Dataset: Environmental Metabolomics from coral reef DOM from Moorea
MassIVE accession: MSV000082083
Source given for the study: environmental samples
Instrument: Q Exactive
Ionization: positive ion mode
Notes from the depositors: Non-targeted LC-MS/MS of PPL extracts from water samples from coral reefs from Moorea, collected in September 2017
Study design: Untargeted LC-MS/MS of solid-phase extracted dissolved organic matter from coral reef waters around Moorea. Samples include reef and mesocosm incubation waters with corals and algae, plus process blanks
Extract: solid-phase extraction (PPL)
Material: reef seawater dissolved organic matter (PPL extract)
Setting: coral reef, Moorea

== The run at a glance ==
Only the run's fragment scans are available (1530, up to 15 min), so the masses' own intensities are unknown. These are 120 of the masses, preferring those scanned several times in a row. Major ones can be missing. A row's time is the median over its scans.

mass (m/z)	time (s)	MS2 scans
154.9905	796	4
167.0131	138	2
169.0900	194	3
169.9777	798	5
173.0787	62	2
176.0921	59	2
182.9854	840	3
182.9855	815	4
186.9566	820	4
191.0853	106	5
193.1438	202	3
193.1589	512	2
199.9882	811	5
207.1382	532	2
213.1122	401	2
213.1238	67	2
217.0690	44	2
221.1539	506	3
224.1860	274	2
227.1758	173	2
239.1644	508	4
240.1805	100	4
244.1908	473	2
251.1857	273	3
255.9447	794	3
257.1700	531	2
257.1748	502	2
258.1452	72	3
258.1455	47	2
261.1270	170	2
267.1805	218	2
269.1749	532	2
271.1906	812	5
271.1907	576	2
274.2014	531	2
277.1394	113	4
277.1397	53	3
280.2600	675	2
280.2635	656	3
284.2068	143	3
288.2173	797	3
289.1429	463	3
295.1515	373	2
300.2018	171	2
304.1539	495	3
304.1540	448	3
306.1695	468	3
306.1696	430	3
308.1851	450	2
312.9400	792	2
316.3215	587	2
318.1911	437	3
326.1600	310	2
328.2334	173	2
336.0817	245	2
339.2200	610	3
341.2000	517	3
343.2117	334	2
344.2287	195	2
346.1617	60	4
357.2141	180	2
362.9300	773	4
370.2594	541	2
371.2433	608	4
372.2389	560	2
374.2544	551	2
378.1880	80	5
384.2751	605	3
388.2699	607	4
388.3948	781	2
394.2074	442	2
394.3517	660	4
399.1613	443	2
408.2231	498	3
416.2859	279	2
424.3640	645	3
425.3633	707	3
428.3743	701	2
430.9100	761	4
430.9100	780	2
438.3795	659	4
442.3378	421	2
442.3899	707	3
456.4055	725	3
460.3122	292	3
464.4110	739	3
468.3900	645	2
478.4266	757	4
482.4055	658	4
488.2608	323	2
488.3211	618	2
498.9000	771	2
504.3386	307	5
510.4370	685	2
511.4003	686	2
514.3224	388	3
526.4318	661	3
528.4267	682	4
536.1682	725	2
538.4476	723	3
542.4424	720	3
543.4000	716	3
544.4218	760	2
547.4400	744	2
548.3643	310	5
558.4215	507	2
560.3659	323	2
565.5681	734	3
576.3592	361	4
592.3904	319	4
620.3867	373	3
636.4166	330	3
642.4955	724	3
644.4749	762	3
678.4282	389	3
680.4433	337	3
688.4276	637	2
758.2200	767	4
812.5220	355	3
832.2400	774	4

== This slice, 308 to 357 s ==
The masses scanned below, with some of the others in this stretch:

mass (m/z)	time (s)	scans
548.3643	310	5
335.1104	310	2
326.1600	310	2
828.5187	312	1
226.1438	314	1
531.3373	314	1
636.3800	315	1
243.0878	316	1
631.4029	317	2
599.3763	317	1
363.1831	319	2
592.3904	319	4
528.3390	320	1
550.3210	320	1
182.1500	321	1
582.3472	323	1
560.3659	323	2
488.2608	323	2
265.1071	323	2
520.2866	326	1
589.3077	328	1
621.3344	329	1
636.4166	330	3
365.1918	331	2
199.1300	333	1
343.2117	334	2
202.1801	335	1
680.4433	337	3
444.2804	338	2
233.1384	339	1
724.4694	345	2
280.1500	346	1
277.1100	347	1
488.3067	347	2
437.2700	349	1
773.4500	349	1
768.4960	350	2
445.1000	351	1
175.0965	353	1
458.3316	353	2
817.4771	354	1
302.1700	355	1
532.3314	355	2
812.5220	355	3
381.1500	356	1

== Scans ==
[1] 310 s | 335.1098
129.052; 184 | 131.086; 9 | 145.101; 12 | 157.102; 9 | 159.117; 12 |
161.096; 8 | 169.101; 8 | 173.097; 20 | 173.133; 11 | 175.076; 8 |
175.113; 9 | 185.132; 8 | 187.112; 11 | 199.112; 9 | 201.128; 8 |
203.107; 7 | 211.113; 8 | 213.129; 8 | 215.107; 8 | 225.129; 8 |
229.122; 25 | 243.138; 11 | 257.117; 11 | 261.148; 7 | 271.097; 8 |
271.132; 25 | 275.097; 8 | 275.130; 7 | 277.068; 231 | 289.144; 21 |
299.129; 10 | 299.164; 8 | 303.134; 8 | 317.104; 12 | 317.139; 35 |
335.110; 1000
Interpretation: Ion C15H20NaO7+, likely [M+Na]+ of C15H20O7; structure open. Estimated probability 0.96.
Peak assignments: 129.052 = C4H10NaO3+; 145.101 = C11H13+ loss of C4H7NaO7; 157.102 = C12H13+ loss of C3H7NaO7; 159.117 = C12H15+ loss of C3H5NaO7; 173.097 = C12H13O+ loss of C3H7NaO6; 173.133 = C13H17+ loss of C2H3NaO7; 187.112 = C13H15O+ loss of C2H5NaO6; 277.068 = C12H14NaO6+ loss of C3H6O; 335.110 = precursor

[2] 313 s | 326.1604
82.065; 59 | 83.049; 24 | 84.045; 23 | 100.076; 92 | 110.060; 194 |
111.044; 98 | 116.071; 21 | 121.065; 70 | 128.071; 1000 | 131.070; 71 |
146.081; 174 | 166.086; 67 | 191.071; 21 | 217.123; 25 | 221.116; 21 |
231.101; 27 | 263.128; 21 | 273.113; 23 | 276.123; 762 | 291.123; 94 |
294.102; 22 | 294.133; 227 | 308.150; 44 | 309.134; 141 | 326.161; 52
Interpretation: Composition C16H24NO6+; not identified further. Estimated probability 1.00.
Peak assignments: 82.065 = C5H8N+; 100.076 = C5H10NO+; 110.060 = C6H8NO+; 111.044 = C6H7O2+; 121.065 = C8H9O+; 128.071 = C6H10NO2+ loss of C10H14O4; 131.070 = C6H11O3+ loss of C10H13NO3; 146.081 = C6H12NO3+ loss of C10H12O3; 166.086 = C9H12NO2+ loss of C7H12O4; 276.123 = C15H18NO4+; 291.123 = C16H19O5+ loss of H2O + NH3; 294.133 = C15H20NO5+ loss of CH4O; 308.150 = C16H22NO5+ loss of H2O; 309.134 = C16H21O6+ loss of NH3; 326.161 = precursor

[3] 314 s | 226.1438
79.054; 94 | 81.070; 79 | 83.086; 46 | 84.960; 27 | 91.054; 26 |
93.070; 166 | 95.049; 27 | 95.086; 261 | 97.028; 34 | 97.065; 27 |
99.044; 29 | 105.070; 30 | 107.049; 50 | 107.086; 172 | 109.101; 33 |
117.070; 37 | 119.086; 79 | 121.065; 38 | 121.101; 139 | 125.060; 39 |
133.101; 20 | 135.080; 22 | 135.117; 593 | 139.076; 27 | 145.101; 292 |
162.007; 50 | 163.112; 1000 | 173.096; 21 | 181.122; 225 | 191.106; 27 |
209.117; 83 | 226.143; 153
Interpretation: Composition C12H20NO3+; not identified further. Estimated probability 1.00.
Peak assignments: 79.054 = C6H7+ loss of C6H13NO3; 81.070 = C6H9+ loss of C6H11NO3; 83.086 = C6H11+ loss of C6H9NO3; 93.070 = C7H9+ loss of C5H11NO3; 95.086 = C7H11+ loss of C5H9NO3; 107.049 = C7H7O+ loss of C5H13NO2; 107.086 = C8H11+ loss of C4H9NO3; 119.086 = C9H11+ loss of C3H9NO3; 121.101 = C9H13+ loss of C3H7NO3; 135.117 = C10H15+ loss of C2H5NO3; 145.101 = C11H13+; 163.112 = C11H15O+ loss of CH5NO2; 181.122 = C11H17O2+ loss of CH3NO; 209.117 = C12H17O3+ loss of NH3; 226.143 = precursor

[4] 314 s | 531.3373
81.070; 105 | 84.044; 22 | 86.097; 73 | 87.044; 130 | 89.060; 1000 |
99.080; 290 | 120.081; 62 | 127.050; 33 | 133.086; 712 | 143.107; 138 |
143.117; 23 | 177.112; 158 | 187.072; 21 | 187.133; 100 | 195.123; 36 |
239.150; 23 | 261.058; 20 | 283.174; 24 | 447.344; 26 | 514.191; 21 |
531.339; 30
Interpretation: Composition C24H51O12+; not identified further. Estimated probability 0.98.
Peak assignments: 81.070 = C6H9+; 87.044 = C4H7O2+; 89.060 = C4H9O2+; 99.080 = C6H11O+; 133.086 = C6H13O3+; 143.107 = C8H15O2+; 177.112 = C8H17O4+; 187.133 = C10H19O3+; 531.339 = precursor

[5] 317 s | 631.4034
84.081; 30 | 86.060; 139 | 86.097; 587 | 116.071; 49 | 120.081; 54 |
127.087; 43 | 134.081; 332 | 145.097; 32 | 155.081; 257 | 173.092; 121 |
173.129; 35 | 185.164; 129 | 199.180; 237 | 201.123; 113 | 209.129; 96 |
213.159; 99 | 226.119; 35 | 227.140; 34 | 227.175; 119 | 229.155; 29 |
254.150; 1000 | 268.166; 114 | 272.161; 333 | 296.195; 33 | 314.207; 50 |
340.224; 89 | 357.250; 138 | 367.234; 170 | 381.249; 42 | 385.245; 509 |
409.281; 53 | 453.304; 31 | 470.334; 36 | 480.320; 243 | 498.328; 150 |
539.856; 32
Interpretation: Ion formula probably C29H55N6O9+. Estimated probability 0.56.
Peak assignments: 86.060 = C4H8NO+; 86.097 = C5H12N+; 116.071 = C5H10NO2+; 120.081 = C8H10N+; 127.087 = C6H11N2O+; 134.081 = C5H12NO3+; 155.081 = C7H11N2O2+; 173.092 = C7H13N2O3+; 185.164 = C10H21N2O+; 199.180 = C11H23N2O+; 201.123 = C9H17N2O3+; 209.129 = C11H17N2O2+; 213.159 = C11H21N2O2+; 227.175 = C12H23N2O2+; 254.150 = C12H20N3O3+; 268.166 = C13H22N3O3+; 272.161 = C12H22N3O4+; 314.207 = C15H28N3O4+; 340.224 = C17H30N3O4+; 357.250 = C17H33N4O4+; 498.328 = C24H44N5O6+ loss of C5H11NO3

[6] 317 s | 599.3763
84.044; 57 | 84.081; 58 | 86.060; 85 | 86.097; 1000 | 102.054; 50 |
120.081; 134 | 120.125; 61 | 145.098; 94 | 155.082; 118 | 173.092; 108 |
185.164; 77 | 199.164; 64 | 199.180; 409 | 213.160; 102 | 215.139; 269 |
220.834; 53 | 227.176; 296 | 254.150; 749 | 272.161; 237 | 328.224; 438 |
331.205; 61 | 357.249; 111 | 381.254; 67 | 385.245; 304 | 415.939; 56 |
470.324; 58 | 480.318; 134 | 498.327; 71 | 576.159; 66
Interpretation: Ion C28H51N6O8+, likely [M+H]+ of C28H50N6O8; structure open. Estimated probability 0.82.
Peak assignments: 84.044 = C4H6NO+; 84.081 = C5H10N+; 86.060 = C4H8NO+; 86.097 = C5H12N+; 102.054 = C4H8NO2+; 120.081 = C8H10N+; 145.098 = C6H13N2O2+; 155.082 = C7H11N2O2+; 173.092 = C7H13N2O3+; 185.164 = C10H21N2O+; 199.180 = C11H23N2O+; 213.160 = C11H21N2O2+; 215.139 = C10H19N2O3+; 227.176 = C12H23N2O2+; 254.150 = C12H20N3O3+; 272.161 = C12H22N3O4+; 328.224 = C16H30N3O4+; 357.249 = C17H33N4O4+; 385.245 = C18H33N4O5+; 470.324 = C24H44N3O6+ loss of C4H7N3O2; 480.318 = C24H42N5O5+ loss of C4H9NO3

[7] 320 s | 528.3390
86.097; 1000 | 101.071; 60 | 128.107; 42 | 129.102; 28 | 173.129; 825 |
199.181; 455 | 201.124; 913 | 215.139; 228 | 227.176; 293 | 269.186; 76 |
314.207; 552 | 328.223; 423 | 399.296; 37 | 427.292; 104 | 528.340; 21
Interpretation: Ion C25H46N5O7+, likely [M+H]+ of C25H45N5O7; structure open. Estimated probability 0.97. Class: Carboxylic acids and derivatives.
Peak assignments: 86.097 = C5H12N+; 101.071 = C4H9N2O+; 128.107 = C7H14NO+; 173.129 = C8H17N2O2+; 199.181 = C11H23N2O+; 201.124 = C9H17N2O3+; 215.139 = C10H19N2O3+; 227.176 = C12H23N2O2+; 269.186 = C14H25N2O3+; 314.207 = C15H28N3O4+; 328.223 = C16H30N3O4+; 427.292 = C21H39N4O5+ loss of C4H7NO2; 528.340 = precursor

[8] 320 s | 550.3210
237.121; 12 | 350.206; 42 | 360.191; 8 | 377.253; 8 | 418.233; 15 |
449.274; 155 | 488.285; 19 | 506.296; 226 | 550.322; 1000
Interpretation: Elutes with scan 7, and together they fit one molecule, C25H45N5O7, as [M+H]+ there and [M+Na]+ here. That would make the ion C25H45N5NaO7+.
Peak assignments: 237.121 = C10H18N2NaO3+; 350.206 = C16H29N3NaO4+; 418.233 = C20H33N3NaO5+ loss of C5H12N2O2; 449.274 = C21H38N4NaO5+ loss of C4H7NO2; 488.285 = C23H39N5NaO5+ loss of C2H6O2; 506.296 = C23H41N5NaO6+ loss of C2H4O; 550.322 = precursor

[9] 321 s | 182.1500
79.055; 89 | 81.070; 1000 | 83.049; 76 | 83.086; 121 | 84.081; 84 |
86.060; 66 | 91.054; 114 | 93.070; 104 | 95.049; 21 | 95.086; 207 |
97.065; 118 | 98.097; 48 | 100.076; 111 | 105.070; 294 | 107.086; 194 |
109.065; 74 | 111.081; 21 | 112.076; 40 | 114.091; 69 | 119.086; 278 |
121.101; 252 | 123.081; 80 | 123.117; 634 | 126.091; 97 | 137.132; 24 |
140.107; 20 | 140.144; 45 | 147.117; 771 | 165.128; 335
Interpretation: No confident formula. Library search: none.

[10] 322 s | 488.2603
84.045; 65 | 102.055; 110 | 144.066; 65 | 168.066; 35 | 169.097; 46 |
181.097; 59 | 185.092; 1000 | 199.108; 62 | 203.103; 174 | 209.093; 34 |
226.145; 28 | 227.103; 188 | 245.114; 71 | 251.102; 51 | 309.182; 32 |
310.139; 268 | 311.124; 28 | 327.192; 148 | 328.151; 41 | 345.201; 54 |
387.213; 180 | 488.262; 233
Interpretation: Ion formula probably C22H38N3O9+. Estimated probability 0.56.
Peak assignments: 84.045 = C4H6NO+; 102.055 = C4H8NO2+; 144.066 = C6H10NO3+; 169.097 = C8H13N2O2+; 181.097 = C9H13N2O2+; 185.092 = C8H13N2O3+; 199.108 = C9H15N2O3+; 203.103 = C8H15N2O4+; 227.103 = C10H15N2O4+; 245.114 = C10H17N2O5+; 251.102 = C12H15N2O4+; 310.139 = C14H20N3O5+ loss of C8H18O4; 327.192 = C16H27N2O5+ loss of C6H11NO4; 328.151 = C14H22N3O6+ loss of C8H16O3; 345.201 = C16H29N2O6+ loss of C6H9NO3; 387.213 = C18H31N2O7+ loss of C4H7NO2; 488.262 = precursor

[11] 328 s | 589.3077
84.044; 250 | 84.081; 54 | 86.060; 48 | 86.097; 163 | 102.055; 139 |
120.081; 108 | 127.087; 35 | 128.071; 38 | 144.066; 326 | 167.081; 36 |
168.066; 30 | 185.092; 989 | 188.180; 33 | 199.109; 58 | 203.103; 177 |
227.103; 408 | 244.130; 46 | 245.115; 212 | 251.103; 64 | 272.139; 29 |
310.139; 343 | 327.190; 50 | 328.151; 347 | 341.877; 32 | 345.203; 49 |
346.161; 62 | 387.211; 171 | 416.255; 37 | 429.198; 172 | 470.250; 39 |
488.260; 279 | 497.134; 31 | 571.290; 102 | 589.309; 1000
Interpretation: By mass alone: 144.066 C6H10NO3+, 120.081 C8H10N+, 102.055 C4H8NO2+, 86.097 C5H12N+, 84.081 C5H10N+, 84.044 C4H6NO+. Possible markers: 86.097 (leucine or isoleucine immonium), 84.044 (glutamate or glutamine fragment). No confident formula. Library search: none.

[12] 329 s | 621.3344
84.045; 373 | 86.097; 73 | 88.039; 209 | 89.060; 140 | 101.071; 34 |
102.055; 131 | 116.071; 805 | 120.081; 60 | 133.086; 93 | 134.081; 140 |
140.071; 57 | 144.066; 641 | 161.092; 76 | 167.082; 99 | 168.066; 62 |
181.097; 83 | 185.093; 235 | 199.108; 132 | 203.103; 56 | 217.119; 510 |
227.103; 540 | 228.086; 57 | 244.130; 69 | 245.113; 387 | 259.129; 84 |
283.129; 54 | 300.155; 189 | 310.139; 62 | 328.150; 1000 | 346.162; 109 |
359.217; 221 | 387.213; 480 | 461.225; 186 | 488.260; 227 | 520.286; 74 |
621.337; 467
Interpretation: By mass alone: 168.066 C8H10NO3+, 167.082 C8H11N2O2+, 161.092 C6H13N2O3+, 144.066 C6H10NO3+, 140.071 C7H10NO2+, 134.081 C5H12NO3+, 133.086 C6H13O3+, 120.081 C8H10N+, 116.071 C5H10NO2+, 102.055 C4H8NO2+, 89.060 C4H9O2+, 88.039 C3H6NO2+, 86.097 C5H12N+, 84.045 C4H6NO+. Possible markers: 84.045 (glutamate or glutamine fragment). Formula candidates: C27H49N4O12+ 0.23. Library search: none.

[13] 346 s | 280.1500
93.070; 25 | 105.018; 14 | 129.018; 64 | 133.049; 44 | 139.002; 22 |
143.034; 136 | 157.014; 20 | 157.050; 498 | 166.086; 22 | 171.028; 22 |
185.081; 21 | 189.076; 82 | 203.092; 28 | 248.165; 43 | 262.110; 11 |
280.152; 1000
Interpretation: By mass alone: 93.070 C7H9+. No confident formula. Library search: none.

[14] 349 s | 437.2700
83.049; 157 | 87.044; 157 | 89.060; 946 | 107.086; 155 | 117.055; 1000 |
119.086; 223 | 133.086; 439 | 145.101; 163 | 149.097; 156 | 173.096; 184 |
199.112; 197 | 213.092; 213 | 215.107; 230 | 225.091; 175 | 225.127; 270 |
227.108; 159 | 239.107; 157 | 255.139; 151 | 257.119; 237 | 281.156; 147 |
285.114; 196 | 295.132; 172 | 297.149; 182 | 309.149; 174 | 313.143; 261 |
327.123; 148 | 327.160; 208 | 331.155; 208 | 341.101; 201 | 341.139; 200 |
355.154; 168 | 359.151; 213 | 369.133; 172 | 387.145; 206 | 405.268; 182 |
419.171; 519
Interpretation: Ion formula probably C28H37O4+. The call may need more than this one scan. Estimated probability 0.50.
Peak assignments: 83.049 = C5H7O+; 87.044 = C4H7O2+; 107.086 = C8H11+; 117.055 = C5H9O3+; 119.086 = C9H11+; 145.101 = C11H13+; 149.097 = C10H13O+; 173.096 = C12H13O+; 199.112 = C14H15O+; 213.092 = C14H13O2+; 215.107 = C14H15O2+; 225.091 = C15H13O2+; 225.127 = C16H17O+; 227.108 = C15H15O2+; 239.107 = C16H15O2+ loss of C12H22O2; 255.139 = C17H19O2+ loss of C11H18O2; 297.149 = C19H21O3+ loss of C9H16O; 309.149 = C20H21O3+ loss of C8H16O; 313.143 = C19H21O4+ loss of C9H16; 327.160 = C20H23O4+ loss of C8H14

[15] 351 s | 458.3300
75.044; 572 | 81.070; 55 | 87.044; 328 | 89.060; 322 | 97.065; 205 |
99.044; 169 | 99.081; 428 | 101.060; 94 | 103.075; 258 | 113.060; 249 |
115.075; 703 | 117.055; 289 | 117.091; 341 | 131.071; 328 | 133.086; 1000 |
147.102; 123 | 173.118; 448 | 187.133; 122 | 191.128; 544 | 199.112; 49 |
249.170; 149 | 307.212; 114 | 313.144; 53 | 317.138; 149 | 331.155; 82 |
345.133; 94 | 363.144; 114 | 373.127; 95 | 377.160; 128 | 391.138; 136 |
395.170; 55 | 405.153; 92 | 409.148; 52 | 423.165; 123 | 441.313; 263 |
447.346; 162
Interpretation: By mass alone: 173.118 C9H17O3+, 147.102 C7H15O3+, 133.086 C6H13O3+, 131.071 C6H11O3+, 117.091 C6H13O2+, 117.055 C5H9O3+, 115.075 C6H11O2+, 113.060 C6H9O2+, 103.075 C5H11O2+, 101.060 C5H9O2+, 99.081 C6H11O+, 99.044 C5H7O2+, 97.065 C6H9O+, 89.060 C4H9O2+, 87.044 C4H7O2+, 81.070 C6H9+, 75.044 C3H7O2+. Possible markers: 133.086 (polyethylene glycol unit), 89.060 (polyethylene glycol unit). No confident formula. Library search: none.

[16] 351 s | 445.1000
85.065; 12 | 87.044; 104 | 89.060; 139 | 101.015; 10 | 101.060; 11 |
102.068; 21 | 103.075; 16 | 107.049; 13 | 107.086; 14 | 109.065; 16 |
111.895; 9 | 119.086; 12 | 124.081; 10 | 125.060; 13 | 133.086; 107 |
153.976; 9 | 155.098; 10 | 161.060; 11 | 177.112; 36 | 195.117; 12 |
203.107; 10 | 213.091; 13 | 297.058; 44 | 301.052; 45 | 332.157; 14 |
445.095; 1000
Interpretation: By mass alone: 133.086 C6H13O3+, 125.060 C7H9O2+, 119.086 C9H11+, 109.065 C7H9O+, 107.086 C8H11+, 107.049 C7H7O+, 103.075 C5H11O2+, 101.060 C5H9O2+, 89.060 C4H9O2+, 87.044 C4H7O2+, 85.065 C5H9O+. Possible markers: 133.086 (polyethylene glycol unit), 89.060 (polyethylene glycol unit). Formula candidates: C20H21N4O4S2+ 0.28. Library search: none.

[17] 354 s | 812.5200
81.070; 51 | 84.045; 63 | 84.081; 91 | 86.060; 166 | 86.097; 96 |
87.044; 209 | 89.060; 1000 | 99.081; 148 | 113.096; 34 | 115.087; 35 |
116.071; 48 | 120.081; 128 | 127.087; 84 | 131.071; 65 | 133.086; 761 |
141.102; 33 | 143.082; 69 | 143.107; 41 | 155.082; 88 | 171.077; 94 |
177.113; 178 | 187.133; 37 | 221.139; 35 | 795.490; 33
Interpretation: Ion C36H78NO18+, likely [M+NH4]+ of C36H74O18; structure open. Estimated probability 0.87. Class: Organooxygen compounds.
Peak assignments: 81.070 = C6H9+; 87.044 = C4H7O2+; 89.060 = C4H9O2+; 99.081 = C6H11O+; 131.071 = C6H11O3+; 133.086 = C6H13O3+; 143.107 = C8H15O2+; 177.113 = C8H17O4+

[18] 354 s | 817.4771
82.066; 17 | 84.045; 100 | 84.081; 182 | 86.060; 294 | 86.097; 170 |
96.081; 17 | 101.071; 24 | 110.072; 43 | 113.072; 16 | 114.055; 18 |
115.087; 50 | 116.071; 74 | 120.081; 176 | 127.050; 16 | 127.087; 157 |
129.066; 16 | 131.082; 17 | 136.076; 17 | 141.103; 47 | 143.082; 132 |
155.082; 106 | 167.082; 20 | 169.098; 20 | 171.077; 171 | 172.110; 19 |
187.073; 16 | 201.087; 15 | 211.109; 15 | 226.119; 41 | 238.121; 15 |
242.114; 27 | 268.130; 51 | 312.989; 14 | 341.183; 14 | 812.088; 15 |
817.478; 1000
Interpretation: Appears at about the same time as scan 17, and the two masses fit one molecule, C36H74O18, as [M+NH4]+ there and [M+Na]+ here. Without that clue: By mass alone: 171.077 C7H11N2O3+, 167.082 C8H11N2O2+, 155.082 C7H11N2O2+, 143.082 C6H11N2O2+, 141.103 C7H13N2O+, 136.076 C8H10NO+, 129.066 C5H9N2O2+, 127.087 C6H11N2O+, 127.050 C5H7N2O2+, 120.081 C8H10N+, 116.071 C5H10NO2+, 115.087 C5H11N2O+, 114.055 C5H8NO2+, 113.072 C5H9N2O+, 110.072 C5H8N3+, 101.071 C4H9N2O+, 96.081 C6H10N+, 86.097 C5H12N+, 86.060 C4H8NO+, 84.081 C5H10N+, 84.045 C4H6NO+, 82.066 C5H8N+. Possible markers: 120.081 (phenylalanine immonium), 86.097 (leucine or isoleucine immonium), 84.081 (lysine or pipecolate immonium). No confident formula. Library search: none.

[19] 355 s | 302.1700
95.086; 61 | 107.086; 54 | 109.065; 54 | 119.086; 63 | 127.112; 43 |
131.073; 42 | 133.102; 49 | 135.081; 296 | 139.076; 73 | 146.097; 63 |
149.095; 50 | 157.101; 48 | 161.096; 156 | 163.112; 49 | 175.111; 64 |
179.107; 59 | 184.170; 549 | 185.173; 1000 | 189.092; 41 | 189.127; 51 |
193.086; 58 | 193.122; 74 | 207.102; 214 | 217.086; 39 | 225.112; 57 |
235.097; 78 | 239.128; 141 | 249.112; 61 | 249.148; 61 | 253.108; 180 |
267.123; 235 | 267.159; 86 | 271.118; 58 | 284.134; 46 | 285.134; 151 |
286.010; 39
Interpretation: By mass alone: 146.097 C10H12N+, 139.076 C8H11O2+, 135.081 C9H11O+, 119.086 C9H11+, 109.065 C7H9O+, 107.086 C8H11+, 95.086 C7H11+. No confident formula. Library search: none.

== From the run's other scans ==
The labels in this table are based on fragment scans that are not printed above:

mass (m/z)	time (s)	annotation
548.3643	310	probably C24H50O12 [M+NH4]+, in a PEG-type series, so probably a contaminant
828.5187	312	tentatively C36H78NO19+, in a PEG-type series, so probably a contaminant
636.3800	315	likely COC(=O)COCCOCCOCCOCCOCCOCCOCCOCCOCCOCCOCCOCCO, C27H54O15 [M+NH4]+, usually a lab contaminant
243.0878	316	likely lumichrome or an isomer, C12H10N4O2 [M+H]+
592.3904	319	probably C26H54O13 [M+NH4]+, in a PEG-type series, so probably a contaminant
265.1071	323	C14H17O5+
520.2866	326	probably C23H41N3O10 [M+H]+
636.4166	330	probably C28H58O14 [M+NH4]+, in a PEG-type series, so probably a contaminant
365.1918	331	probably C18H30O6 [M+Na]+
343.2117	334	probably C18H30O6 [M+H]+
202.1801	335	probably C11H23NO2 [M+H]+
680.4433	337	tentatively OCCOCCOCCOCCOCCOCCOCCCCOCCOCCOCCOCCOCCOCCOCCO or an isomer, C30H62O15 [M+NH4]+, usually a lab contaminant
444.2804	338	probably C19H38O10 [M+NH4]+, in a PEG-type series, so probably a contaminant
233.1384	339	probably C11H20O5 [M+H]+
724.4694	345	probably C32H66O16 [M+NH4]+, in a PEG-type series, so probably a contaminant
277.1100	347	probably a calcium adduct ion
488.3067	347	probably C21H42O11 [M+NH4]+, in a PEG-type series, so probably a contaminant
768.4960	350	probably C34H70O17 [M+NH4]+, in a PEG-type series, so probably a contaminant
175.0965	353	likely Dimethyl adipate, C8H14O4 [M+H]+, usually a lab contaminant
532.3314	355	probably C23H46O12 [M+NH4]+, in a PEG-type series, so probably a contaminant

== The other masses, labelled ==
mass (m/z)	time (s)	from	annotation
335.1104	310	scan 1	probably C15H20O7 [M+Na]+
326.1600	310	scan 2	C16H24NO6+
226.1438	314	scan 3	C12H20NO3+
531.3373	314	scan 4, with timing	probably [M+H]+ of the molecule that gives 548.3643 (C24H50O12), in a PEG-type series, so probably a contaminant
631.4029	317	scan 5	tentatively C29H55N6O9+
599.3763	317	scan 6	probably C28H50N6O8 [M+H]+
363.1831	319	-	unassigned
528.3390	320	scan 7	probably C25H45N5O7 [M+H]+
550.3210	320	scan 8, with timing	probably [M+Na]+ of the molecule that gives 528.3390 (C25H45N5O7)
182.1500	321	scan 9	unassigned
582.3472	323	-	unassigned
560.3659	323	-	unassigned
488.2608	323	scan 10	tentatively C22H38N3O9+
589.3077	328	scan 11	unassigned
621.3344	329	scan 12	unassigned
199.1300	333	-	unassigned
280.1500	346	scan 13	unassigned
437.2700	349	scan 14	tentatively C28H37O4+
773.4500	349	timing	probably [M+Na]+ of the molecule that gives 768.4960 (C34H70O17), in a PEG-type series, so probably a contaminant
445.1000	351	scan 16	unassigned
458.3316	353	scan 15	unassigned
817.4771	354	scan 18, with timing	probably [M+Na]+ of the molecule that gives 812.5220 (C36H74O18), in a PEG-type series, so probably a contaminant
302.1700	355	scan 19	unassigned
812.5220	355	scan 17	probably C36H74O18 [M+NH4]+, in a PEG-type series, so probably a contaminant
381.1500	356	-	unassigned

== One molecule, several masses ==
- At 310 s, 2 masses probably come from one molecule, C24H50O12, in a PEG-type series, so probably a contaminant: 548.3643 [M+NH4]+ and 531.3373 [M+H]+.
- At 320 s, 2 masses probably come from one molecule, C25H45N5O7: 528.3390 [M+H]+ and 550.3210 [M+Na]+.
- At 350 s, 2 masses probably come from one molecule, C34H70O17, in a PEG-type series, so probably a contaminant: 768.4960 [M+NH4]+ and 773.4500 [M+Na]+.
- At 355 s, 2 masses probably come from one molecule, C36H74O18, in a PEG-type series, so probably a contaminant: 812.5220 [M+NH4]+ and 817.4771 [M+Na]+.